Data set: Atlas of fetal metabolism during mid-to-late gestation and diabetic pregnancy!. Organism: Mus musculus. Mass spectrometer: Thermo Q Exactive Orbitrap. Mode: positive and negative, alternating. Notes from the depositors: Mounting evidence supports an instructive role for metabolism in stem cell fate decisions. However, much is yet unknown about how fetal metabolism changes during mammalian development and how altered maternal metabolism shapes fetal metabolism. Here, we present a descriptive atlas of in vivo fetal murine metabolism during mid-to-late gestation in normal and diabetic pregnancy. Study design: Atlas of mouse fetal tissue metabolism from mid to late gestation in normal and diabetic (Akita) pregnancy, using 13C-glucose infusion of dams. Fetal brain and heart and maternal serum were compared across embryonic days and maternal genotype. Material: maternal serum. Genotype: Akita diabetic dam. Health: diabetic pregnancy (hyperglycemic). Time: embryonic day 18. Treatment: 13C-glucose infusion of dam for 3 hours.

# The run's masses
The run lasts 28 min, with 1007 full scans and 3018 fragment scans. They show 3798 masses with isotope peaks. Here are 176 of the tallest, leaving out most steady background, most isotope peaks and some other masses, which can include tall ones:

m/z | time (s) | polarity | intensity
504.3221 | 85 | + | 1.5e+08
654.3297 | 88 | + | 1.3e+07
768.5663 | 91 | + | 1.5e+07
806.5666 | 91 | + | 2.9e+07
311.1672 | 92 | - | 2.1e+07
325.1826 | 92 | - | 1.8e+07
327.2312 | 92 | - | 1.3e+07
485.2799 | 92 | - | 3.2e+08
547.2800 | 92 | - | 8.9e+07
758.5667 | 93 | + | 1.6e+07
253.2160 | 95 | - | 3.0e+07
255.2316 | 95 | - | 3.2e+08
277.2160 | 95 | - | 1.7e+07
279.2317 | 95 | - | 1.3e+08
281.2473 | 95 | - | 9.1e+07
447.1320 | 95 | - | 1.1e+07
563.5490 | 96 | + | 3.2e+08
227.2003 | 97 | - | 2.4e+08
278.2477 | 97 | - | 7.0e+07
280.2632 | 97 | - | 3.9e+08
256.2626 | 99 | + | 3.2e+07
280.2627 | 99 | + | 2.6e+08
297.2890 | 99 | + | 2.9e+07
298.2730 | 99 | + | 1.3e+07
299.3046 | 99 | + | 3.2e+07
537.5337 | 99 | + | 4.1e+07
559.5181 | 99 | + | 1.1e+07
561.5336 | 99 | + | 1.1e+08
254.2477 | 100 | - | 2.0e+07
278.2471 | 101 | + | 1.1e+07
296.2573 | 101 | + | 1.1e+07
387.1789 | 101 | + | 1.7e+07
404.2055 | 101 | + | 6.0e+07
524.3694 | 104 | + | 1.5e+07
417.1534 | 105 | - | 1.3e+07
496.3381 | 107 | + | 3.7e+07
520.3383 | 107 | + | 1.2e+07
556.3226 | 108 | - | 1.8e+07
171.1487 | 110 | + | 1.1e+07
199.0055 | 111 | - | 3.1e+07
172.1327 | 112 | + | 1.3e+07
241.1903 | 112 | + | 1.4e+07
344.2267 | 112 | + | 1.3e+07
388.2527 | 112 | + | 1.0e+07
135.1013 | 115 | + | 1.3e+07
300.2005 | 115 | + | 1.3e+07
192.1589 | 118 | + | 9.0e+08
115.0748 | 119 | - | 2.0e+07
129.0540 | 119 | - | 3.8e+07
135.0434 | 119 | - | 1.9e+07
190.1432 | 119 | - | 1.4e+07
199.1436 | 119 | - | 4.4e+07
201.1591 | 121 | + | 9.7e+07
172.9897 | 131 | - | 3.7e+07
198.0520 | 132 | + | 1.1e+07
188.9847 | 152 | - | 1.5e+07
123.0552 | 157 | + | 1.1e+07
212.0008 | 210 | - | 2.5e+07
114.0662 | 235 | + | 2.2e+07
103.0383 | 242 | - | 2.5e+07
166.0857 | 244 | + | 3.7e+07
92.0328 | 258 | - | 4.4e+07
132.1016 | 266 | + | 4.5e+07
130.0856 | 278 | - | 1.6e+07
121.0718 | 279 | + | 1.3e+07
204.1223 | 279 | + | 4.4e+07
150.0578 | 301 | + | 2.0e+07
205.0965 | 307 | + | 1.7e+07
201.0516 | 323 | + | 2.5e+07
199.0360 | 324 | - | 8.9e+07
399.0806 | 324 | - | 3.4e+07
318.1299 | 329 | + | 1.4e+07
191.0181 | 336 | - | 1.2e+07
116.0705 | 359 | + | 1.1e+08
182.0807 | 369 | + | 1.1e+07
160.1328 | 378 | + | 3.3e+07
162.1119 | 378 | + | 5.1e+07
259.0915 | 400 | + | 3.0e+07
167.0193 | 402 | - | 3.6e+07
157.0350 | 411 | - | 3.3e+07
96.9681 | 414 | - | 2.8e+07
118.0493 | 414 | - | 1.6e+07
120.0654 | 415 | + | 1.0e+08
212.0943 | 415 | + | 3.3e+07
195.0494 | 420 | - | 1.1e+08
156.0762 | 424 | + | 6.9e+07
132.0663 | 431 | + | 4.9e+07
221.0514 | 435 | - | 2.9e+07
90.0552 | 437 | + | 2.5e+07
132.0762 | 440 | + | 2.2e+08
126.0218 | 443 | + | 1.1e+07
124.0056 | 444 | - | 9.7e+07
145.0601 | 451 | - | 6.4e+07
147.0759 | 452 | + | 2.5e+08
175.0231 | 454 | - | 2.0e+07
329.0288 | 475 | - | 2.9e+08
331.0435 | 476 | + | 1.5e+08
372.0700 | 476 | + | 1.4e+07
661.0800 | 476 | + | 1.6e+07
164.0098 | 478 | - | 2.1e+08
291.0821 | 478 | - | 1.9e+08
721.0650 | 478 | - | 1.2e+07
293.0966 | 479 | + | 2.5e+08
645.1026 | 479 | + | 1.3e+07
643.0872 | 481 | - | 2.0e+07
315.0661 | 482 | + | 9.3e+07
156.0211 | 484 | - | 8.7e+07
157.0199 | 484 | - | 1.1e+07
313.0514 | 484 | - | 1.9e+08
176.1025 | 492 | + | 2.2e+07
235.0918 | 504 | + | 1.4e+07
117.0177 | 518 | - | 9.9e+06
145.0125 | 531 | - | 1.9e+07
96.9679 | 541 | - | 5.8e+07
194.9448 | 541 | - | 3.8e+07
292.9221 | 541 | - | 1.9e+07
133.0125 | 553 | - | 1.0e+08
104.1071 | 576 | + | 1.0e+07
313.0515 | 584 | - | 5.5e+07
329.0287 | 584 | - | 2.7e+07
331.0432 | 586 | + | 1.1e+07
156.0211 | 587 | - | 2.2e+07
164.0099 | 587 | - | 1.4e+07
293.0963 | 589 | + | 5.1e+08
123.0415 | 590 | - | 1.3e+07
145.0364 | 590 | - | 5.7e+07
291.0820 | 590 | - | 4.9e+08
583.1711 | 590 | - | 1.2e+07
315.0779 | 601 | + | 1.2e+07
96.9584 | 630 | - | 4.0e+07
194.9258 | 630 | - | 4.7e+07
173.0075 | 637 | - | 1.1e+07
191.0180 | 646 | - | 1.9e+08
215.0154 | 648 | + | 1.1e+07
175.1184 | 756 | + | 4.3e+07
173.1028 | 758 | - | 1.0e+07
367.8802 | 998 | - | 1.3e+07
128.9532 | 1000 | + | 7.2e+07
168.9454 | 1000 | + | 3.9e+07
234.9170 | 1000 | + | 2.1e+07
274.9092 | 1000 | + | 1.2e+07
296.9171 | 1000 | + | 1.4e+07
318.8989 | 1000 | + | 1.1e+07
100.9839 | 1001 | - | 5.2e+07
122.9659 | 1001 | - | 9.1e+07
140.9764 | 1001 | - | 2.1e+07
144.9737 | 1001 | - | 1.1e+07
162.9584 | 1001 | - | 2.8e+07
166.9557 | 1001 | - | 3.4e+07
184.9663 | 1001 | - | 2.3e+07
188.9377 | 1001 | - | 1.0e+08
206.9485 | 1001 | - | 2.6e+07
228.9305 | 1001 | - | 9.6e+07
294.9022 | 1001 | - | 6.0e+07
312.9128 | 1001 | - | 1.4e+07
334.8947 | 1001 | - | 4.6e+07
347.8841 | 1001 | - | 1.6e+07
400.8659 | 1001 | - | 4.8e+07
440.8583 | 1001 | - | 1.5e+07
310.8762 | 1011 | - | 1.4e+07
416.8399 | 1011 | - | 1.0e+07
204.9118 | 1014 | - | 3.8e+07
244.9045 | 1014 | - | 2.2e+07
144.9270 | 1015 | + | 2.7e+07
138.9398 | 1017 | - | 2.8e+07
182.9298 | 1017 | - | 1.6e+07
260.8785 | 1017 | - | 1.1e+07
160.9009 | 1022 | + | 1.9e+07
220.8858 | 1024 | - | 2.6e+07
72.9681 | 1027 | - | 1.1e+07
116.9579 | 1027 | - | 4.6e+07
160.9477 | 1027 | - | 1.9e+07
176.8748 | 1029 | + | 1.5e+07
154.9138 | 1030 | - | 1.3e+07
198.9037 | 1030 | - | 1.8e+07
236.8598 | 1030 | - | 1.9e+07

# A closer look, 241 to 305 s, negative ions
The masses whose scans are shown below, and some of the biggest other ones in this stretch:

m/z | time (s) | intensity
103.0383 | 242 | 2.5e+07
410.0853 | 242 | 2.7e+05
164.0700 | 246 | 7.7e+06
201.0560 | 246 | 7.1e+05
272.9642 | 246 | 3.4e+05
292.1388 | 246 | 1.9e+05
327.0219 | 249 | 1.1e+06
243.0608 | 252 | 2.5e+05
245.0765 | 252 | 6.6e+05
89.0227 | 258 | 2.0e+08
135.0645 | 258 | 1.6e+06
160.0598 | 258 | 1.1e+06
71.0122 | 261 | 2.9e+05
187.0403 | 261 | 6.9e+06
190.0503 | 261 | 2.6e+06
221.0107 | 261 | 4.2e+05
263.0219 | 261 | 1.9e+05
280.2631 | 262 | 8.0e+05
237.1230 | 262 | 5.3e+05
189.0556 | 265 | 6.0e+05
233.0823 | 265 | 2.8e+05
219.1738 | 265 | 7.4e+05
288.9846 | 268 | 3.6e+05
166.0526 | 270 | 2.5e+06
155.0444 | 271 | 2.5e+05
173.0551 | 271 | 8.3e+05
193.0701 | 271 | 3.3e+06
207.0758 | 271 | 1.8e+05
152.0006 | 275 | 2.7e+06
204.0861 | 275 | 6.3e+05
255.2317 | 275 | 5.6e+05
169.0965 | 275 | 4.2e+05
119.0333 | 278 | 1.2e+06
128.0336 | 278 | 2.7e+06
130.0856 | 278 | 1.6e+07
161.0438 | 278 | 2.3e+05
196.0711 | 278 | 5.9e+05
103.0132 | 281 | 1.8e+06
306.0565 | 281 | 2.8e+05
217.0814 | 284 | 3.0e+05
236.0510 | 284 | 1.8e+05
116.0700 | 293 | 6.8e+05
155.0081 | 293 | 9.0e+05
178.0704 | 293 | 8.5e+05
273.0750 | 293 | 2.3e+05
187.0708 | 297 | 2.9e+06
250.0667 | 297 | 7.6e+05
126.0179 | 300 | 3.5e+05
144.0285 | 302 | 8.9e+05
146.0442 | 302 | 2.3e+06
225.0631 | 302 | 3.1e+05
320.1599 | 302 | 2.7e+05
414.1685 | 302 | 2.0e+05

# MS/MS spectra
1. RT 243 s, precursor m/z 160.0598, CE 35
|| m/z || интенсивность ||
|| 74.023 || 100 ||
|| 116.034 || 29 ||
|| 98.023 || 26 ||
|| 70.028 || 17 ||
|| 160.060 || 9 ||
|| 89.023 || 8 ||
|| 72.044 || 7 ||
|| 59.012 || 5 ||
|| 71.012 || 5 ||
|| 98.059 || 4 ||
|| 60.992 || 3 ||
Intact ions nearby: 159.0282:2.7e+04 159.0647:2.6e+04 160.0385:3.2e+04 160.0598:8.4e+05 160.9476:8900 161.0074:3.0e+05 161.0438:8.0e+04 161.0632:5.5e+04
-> Level 3: C6H11NO4 | [M-H]- | N(=C(C)O)C(C(=O)O)C(C)O or isomer.
Annotated peaks: 70.028 = C3H4NO- (C3H6O3 lost); 72.044 = C3H6NO- (C3H4O3 lost); 74.023 = C2H4NO2- (C4H6O2 lost); 116.034 = C4H6NO3- (C2H4O lost); 160.060 = C6H10NO4- (precursor)

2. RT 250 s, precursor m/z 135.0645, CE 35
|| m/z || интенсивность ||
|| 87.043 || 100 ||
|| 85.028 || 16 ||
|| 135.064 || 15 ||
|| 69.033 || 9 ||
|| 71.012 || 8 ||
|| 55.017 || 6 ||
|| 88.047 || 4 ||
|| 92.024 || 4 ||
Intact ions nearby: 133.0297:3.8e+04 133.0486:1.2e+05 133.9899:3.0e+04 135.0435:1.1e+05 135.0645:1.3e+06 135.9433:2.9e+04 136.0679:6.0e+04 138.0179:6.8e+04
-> Best ion formula, uncertain: C5H11O4-. This spectrum alone may not be enough to confirm it. (p = 0.73).
Annotated peaks: 55.017 = C3H3O-; 69.033 = C4H5O-; 71.012 = C3H3O2-; 85.028 = C4H5O2-; 87.043 = C4H7O2- (CH4O2 lost)
Ranked candidates: 0.15 1,4-Butanediol, OCCCCO as [M+HCOO]-; 0.05 Pentaerythritol, OCC(CO)(CO)CO as [M-H]-; 0.03 2-Methyl-1,3-propanediol, CC(CO)CO as [M+HCOO]-; 0.77 something else

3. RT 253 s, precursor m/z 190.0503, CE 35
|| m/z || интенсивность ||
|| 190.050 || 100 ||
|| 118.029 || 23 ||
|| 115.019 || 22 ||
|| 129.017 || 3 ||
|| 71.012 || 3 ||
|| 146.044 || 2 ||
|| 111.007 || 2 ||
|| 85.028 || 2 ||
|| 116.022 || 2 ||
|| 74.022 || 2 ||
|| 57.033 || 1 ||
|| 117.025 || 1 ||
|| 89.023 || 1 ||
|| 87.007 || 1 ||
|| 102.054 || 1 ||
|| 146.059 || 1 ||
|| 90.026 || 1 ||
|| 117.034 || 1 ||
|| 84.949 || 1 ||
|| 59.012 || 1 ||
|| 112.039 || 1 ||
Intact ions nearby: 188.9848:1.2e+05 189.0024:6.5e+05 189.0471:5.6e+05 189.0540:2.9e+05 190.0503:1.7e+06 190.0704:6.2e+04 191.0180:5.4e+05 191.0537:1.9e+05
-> Best ion formula, uncertain: C10H8NO3-. (p = 0.73).
Annotated peaks: 118.029 = C7H4NO- (C3H4O2 lost); 190.050 = C10H8NO3- (precursor)

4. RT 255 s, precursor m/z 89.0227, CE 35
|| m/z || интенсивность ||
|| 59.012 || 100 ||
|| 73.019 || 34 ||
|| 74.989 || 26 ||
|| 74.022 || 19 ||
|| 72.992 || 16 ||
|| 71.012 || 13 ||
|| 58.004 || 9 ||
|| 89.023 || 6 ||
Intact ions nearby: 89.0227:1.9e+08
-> Precursor loses H2O to 71.012, CH2O to 59.012. Small ions: 72.992 C2HO3-, 71.012 C3H3O2-, 59.012 C2H3O2-. No confident formula. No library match.

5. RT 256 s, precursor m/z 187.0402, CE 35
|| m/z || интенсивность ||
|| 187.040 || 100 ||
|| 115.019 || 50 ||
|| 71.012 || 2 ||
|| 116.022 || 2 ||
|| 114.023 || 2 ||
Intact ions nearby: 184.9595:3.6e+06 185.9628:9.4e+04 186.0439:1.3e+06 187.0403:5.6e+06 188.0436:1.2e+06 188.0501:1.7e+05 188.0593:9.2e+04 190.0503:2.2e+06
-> Tentative formulas, best first: C11H7O3- 0.49. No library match.

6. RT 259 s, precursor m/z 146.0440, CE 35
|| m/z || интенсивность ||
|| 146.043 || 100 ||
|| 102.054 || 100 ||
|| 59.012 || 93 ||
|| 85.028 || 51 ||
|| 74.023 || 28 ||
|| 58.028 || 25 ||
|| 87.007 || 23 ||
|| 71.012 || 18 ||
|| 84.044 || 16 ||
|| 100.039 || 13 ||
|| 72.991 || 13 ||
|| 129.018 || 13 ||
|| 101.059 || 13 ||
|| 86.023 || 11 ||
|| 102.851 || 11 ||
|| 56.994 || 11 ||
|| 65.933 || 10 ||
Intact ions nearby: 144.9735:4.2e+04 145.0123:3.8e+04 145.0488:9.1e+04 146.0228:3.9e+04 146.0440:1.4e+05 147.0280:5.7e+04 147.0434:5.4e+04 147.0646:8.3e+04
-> Precursor loses NH3 to 129.018, CO2 to 102.054, CH2O2 to 100.039, C2H5NO2 to 71.012. Small ions: 87.007 C3H3O3-, 86.023 C3H4NO2-, 71.012 C3H3O2-, 59.012 C2H3O2-, 58.028 C2H4NO-. No confident formula. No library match.

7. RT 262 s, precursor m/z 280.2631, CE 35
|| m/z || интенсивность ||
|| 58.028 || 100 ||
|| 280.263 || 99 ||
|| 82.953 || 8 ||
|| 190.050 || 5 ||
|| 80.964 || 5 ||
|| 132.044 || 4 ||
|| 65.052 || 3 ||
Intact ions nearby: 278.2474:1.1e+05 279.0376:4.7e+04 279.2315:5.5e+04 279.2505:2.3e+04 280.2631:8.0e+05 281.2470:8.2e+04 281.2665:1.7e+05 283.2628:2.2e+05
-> A weak lead: FA 18:1 amide, C18H35NO, [M-H]-. A better scan would help confirm this. (p = 0.55).
Annotated peaks: 58.028 = C2H4NO-; 280.263 = C18H34NO- (precursor)

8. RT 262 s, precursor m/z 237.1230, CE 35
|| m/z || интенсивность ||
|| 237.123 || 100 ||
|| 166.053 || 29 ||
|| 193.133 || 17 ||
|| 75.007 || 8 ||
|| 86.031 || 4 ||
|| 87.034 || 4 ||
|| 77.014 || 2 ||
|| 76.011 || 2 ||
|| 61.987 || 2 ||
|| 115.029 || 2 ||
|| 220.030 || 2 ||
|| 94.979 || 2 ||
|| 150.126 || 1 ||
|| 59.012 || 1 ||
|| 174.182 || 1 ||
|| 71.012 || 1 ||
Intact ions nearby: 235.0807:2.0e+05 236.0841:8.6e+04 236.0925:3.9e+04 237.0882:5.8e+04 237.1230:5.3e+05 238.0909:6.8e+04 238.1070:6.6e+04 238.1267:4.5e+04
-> Best ion formula, uncertain: C12H17N2O3-. A better scan would help confirm this.

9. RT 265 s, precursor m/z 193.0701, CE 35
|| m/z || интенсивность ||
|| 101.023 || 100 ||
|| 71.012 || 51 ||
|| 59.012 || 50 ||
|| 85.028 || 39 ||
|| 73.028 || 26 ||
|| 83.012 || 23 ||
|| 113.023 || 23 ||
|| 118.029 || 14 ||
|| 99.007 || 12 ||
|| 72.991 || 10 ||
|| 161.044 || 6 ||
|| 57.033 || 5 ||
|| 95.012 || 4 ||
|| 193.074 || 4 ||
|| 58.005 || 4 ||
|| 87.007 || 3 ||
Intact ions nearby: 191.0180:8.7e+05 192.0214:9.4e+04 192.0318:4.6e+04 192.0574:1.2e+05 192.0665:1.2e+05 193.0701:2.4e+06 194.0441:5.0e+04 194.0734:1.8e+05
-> C7H14O6, [M-H]-: Methyl beta-galactoside or an isomer (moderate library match). COC1OC(CO)C(O)C(O)C1O Isomers are not excluded.
Annotated peaks: 57.033 = C3H5O-; 59.012 = C2H3O2-; 71.012 = C3H3O2-; 72.991 = C2HO3-; 73.028 = C3H5O2-; 85.028 = C4H5O2-; 87.007 = C3H3O3-; 95.012 = C5H3O2-; 161.044 = C6H9O5- (CH4O lost); 193.074 = C7H13O6- (precursor)

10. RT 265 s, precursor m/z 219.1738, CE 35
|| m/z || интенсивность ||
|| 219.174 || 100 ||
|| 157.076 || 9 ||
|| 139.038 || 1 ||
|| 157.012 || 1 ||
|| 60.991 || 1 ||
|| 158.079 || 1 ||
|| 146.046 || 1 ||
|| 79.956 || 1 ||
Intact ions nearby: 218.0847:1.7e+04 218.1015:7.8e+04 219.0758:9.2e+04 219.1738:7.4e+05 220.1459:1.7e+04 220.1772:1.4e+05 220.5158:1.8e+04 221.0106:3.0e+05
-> Composition C15H23O-; not identified further. A better scan would help confirm this.

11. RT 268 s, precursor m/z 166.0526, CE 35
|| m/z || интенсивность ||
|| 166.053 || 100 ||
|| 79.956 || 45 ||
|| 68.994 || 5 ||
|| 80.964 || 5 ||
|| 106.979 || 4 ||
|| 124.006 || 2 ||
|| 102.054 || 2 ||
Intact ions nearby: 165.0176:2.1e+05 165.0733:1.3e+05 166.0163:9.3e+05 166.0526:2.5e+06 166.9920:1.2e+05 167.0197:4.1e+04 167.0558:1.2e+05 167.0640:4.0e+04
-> Reads as inorganic or metal-containing ion. A better scan would help confirm this. (p = 0.78)

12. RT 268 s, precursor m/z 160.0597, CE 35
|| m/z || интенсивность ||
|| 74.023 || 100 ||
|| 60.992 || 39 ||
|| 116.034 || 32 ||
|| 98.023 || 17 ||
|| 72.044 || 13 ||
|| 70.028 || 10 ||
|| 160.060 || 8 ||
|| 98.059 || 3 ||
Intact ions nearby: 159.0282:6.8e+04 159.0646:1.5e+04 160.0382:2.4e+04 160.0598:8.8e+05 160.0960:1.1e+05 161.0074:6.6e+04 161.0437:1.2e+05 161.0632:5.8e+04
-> Level 3: C6H11NO4 | [M-H]- | CC(O)=NC(C(=O)O)C(C)O or isomer.
Annotated peaks: 70.028 = C3H4NO- (C3H6O3 lost); 72.044 = C3H6NO- (C3H4O3 lost); 74.023 = C2H4NO2- (C4H6O2 lost); 116.034 = C4H6NO3- (C2H4O lost); 160.060 = C6H10NO4- (precursor)

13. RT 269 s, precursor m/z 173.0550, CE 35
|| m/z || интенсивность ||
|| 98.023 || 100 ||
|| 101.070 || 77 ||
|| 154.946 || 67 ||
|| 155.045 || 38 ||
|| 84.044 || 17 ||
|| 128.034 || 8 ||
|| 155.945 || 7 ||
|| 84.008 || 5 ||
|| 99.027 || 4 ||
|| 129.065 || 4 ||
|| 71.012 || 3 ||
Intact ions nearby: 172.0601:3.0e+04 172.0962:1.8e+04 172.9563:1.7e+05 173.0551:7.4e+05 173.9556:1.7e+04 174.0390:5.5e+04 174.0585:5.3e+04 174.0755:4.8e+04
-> Precursor loses H2O to 155.045, C2H5NO2 to 98.023. Small ions: 101.070 C4H9N2O-. No confident formula. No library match.

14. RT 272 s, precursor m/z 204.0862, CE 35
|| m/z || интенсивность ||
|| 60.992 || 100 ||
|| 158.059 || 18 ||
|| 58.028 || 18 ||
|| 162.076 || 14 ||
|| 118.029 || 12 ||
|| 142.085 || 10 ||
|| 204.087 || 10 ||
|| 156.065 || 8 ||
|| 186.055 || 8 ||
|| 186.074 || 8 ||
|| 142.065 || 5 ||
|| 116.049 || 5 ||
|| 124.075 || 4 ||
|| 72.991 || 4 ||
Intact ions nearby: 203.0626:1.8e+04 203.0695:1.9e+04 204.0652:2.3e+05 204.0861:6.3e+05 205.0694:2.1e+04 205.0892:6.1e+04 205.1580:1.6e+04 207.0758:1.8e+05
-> Best formula C8H15NO5 as [M-H]-; not identified further.
Annotated peaks: 58.028 = C2H4NO-; 60.992 = CHO3-; 72.991 = C2HO3-; 118.029 = C7H4NO-; 124.075 = C7H10NO- (CH4O4 lost); 162.076 = C6H12NO4- (C2H2O lost); 204.087 = C8H14NO5- (precursor)

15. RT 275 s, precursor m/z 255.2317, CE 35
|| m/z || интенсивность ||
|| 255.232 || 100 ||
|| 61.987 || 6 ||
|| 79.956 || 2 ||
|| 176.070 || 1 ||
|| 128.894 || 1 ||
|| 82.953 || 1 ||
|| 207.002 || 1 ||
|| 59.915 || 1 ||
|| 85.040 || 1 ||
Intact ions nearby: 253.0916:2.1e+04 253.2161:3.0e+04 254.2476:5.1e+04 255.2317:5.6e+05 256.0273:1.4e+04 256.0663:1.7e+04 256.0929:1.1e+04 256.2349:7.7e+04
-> Best ion formula, uncertain: C16H31O2-.

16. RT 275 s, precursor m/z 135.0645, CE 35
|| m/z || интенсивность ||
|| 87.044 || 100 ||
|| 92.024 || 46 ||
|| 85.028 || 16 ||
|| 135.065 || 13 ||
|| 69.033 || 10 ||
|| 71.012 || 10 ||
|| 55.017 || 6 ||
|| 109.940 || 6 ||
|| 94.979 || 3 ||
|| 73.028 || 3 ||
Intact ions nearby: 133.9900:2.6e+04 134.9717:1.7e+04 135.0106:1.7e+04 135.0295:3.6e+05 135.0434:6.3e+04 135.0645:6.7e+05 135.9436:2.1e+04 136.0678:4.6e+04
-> Best ion formula, uncertain: C5H11O4-. This spectrum alone may not be enough to confirm it. (p = 0.75).
Annotated peaks: 55.017 = C3H3O-; 69.033 = C4H5O-; 85.028 = C4H5O2-; 87.044 = C4H7O2- (CH4O2 lost); 135.065 = C5H11O4- (precursor)
Ranked candidates: 0.17 1,4-Butanediol, OCCCCO as [M+HCOO]-; 0.05 Pentaerythritol, OCC(CO)(CO)CO as [M-H]-; 0.03 2-Methyl-1,3-propanediol, CC(CO)CO as [M+HCOO]-; 0.03 1,2-Butanediol, CCC(O)CO as [M+HCOO]-; 0.72 something else

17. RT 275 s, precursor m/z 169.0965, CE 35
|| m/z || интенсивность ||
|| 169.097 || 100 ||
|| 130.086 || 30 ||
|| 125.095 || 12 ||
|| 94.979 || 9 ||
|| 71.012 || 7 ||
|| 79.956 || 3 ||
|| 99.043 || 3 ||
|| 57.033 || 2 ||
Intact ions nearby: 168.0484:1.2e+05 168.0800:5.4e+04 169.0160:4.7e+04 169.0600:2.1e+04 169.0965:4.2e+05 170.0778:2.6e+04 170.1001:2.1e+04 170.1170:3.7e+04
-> Best ion formula, uncertain: C8H13N2O2-. This spectrum alone may not be enough to confirm it.

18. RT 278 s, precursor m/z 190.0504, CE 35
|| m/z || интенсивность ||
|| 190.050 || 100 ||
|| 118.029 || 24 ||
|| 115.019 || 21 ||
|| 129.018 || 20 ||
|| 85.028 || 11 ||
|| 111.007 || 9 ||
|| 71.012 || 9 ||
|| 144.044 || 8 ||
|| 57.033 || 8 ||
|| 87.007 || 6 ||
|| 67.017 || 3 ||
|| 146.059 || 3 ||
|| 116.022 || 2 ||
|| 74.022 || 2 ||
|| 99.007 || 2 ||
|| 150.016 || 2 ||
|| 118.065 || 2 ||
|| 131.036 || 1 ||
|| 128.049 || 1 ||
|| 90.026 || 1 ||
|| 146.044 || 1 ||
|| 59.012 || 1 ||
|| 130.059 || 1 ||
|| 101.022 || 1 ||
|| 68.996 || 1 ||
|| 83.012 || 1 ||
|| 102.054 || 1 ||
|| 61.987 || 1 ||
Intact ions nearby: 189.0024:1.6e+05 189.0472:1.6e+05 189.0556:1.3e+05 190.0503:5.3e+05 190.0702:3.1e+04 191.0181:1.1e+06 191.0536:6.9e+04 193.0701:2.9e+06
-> Best ion formula, uncertain: C10H8NO3-. (p = 0.71).
Annotated peaks: 67.017 = C4H3O-; 71.012 = C3H3O2-; 85.028 = C4H5O2-; 87.007 = C3H3O3-; 111.007 = C5H3O3- (C5H5N lost); 118.029 = C7H4NO- (C3H4O2 lost); 118.065 = C8H8N- (C2O3 lost); 190.050 = C10H8NO3- (precursor)

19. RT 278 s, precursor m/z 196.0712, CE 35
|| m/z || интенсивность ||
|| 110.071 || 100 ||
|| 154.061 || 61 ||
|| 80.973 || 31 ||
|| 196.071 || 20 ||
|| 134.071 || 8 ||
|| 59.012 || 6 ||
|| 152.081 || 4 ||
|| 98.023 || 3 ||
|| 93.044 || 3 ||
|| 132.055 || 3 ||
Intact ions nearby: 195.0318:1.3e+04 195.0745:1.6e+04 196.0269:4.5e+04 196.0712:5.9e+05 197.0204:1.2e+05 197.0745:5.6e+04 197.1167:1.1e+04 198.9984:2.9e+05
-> Neutral formula C8H11N3O3 ([M-H]-); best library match N-Acetylhistidine, SMILES CC(=O)NC(Cc1cnc[nH]1)C(=O)O.
Annotated peaks: 98.023 = C4H4NO2- (C4H6N2O lost); 110.071 = C5H8N3- (C3H2O3 lost); 132.055 = C7H6N3- (CH2O2 + H2O lost); 152.081 = C7H10N3O- (CO2 lost); 154.061 = C6H8N3O2- (C2H2O lost); 196.071 = C8H10N3O3- (precursor)

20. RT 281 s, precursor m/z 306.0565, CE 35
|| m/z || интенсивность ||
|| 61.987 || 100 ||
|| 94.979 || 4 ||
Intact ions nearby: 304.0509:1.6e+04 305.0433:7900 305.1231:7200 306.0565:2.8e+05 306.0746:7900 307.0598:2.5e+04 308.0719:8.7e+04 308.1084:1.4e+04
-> Reads as inorganic or metal-containing ion. A better scan would help confirm this. (p = 0.78)

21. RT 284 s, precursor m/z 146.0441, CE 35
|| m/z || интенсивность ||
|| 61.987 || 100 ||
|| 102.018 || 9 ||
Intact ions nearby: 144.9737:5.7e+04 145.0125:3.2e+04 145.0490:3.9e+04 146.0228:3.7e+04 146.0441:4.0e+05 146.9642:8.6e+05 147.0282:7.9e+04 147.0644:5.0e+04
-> Composition C5H8NO4-; not identified further. (p = 1.00)

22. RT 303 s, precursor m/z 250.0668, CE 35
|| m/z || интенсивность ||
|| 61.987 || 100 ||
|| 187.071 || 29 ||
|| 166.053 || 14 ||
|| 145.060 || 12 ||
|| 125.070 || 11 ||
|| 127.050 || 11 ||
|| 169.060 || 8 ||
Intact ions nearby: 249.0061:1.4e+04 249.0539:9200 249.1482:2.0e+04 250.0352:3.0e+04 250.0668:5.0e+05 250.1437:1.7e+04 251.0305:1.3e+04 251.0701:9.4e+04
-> Small ions: 145.060 C5H9N2O3-. Tentative formulas, best first: C7H12N3O7- 0.56. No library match.

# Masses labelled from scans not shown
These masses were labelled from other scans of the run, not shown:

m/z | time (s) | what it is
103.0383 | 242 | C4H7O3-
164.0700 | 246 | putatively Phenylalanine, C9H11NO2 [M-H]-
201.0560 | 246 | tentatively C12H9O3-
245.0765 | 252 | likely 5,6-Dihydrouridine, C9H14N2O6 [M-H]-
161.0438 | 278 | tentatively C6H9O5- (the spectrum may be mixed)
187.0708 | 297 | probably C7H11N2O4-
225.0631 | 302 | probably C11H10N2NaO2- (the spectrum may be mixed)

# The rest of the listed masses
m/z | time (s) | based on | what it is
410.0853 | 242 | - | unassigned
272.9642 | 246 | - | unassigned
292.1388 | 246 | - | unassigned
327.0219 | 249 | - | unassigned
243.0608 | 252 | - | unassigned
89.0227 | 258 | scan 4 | unassigned
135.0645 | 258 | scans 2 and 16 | tentatively C5H11O4-
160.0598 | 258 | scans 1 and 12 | tentatively CC(O)=NC(C(=O)O)C(C)O or an isomer, C6H11NO4 [M-H]-
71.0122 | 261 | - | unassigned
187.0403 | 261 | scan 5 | unassigned
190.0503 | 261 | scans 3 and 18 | tentatively C10H8NO3-
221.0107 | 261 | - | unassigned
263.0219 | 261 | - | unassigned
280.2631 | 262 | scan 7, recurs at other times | tentatively FA 18:1 amide, C18H35NO [M-H]-, usually a lab contaminant (perhaps background, or a peak's tail)
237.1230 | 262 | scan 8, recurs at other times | tentatively C12H17N2O3- (perhaps background, or a peak's tail)
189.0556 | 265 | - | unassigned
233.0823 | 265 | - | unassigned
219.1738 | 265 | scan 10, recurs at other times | probably C15H23O- (perhaps background, or a peak's tail)
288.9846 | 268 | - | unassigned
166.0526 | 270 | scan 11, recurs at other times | probably an inorganic or metal-containing ion (perhaps background, or a peak's tail)
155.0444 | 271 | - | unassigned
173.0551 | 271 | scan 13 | unassigned
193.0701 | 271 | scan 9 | tentatively Methyl beta-galactoside or an isomer, C7H14O6 [M-H]-
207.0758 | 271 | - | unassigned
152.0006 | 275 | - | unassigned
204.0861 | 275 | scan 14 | probably C8H15NO5 [M-H]-
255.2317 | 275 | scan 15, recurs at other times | tentatively C16H31O2- (perhaps background, or a peak's tail)
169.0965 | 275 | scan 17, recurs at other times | tentatively C8H13N2O2- (perhaps background, or a peak's tail)
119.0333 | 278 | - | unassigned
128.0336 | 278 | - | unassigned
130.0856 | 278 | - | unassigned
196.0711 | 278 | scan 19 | putatively N-Acetylhistidine, C8H11N3O3 [M-H]-
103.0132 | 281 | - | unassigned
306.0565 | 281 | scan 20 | probably an inorganic or metal-containing ion
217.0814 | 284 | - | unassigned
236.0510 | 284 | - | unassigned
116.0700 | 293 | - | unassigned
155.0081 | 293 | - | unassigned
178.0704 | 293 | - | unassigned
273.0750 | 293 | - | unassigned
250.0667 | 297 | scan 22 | unassigned
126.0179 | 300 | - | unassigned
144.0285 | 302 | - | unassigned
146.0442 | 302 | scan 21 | C5H8NO4-
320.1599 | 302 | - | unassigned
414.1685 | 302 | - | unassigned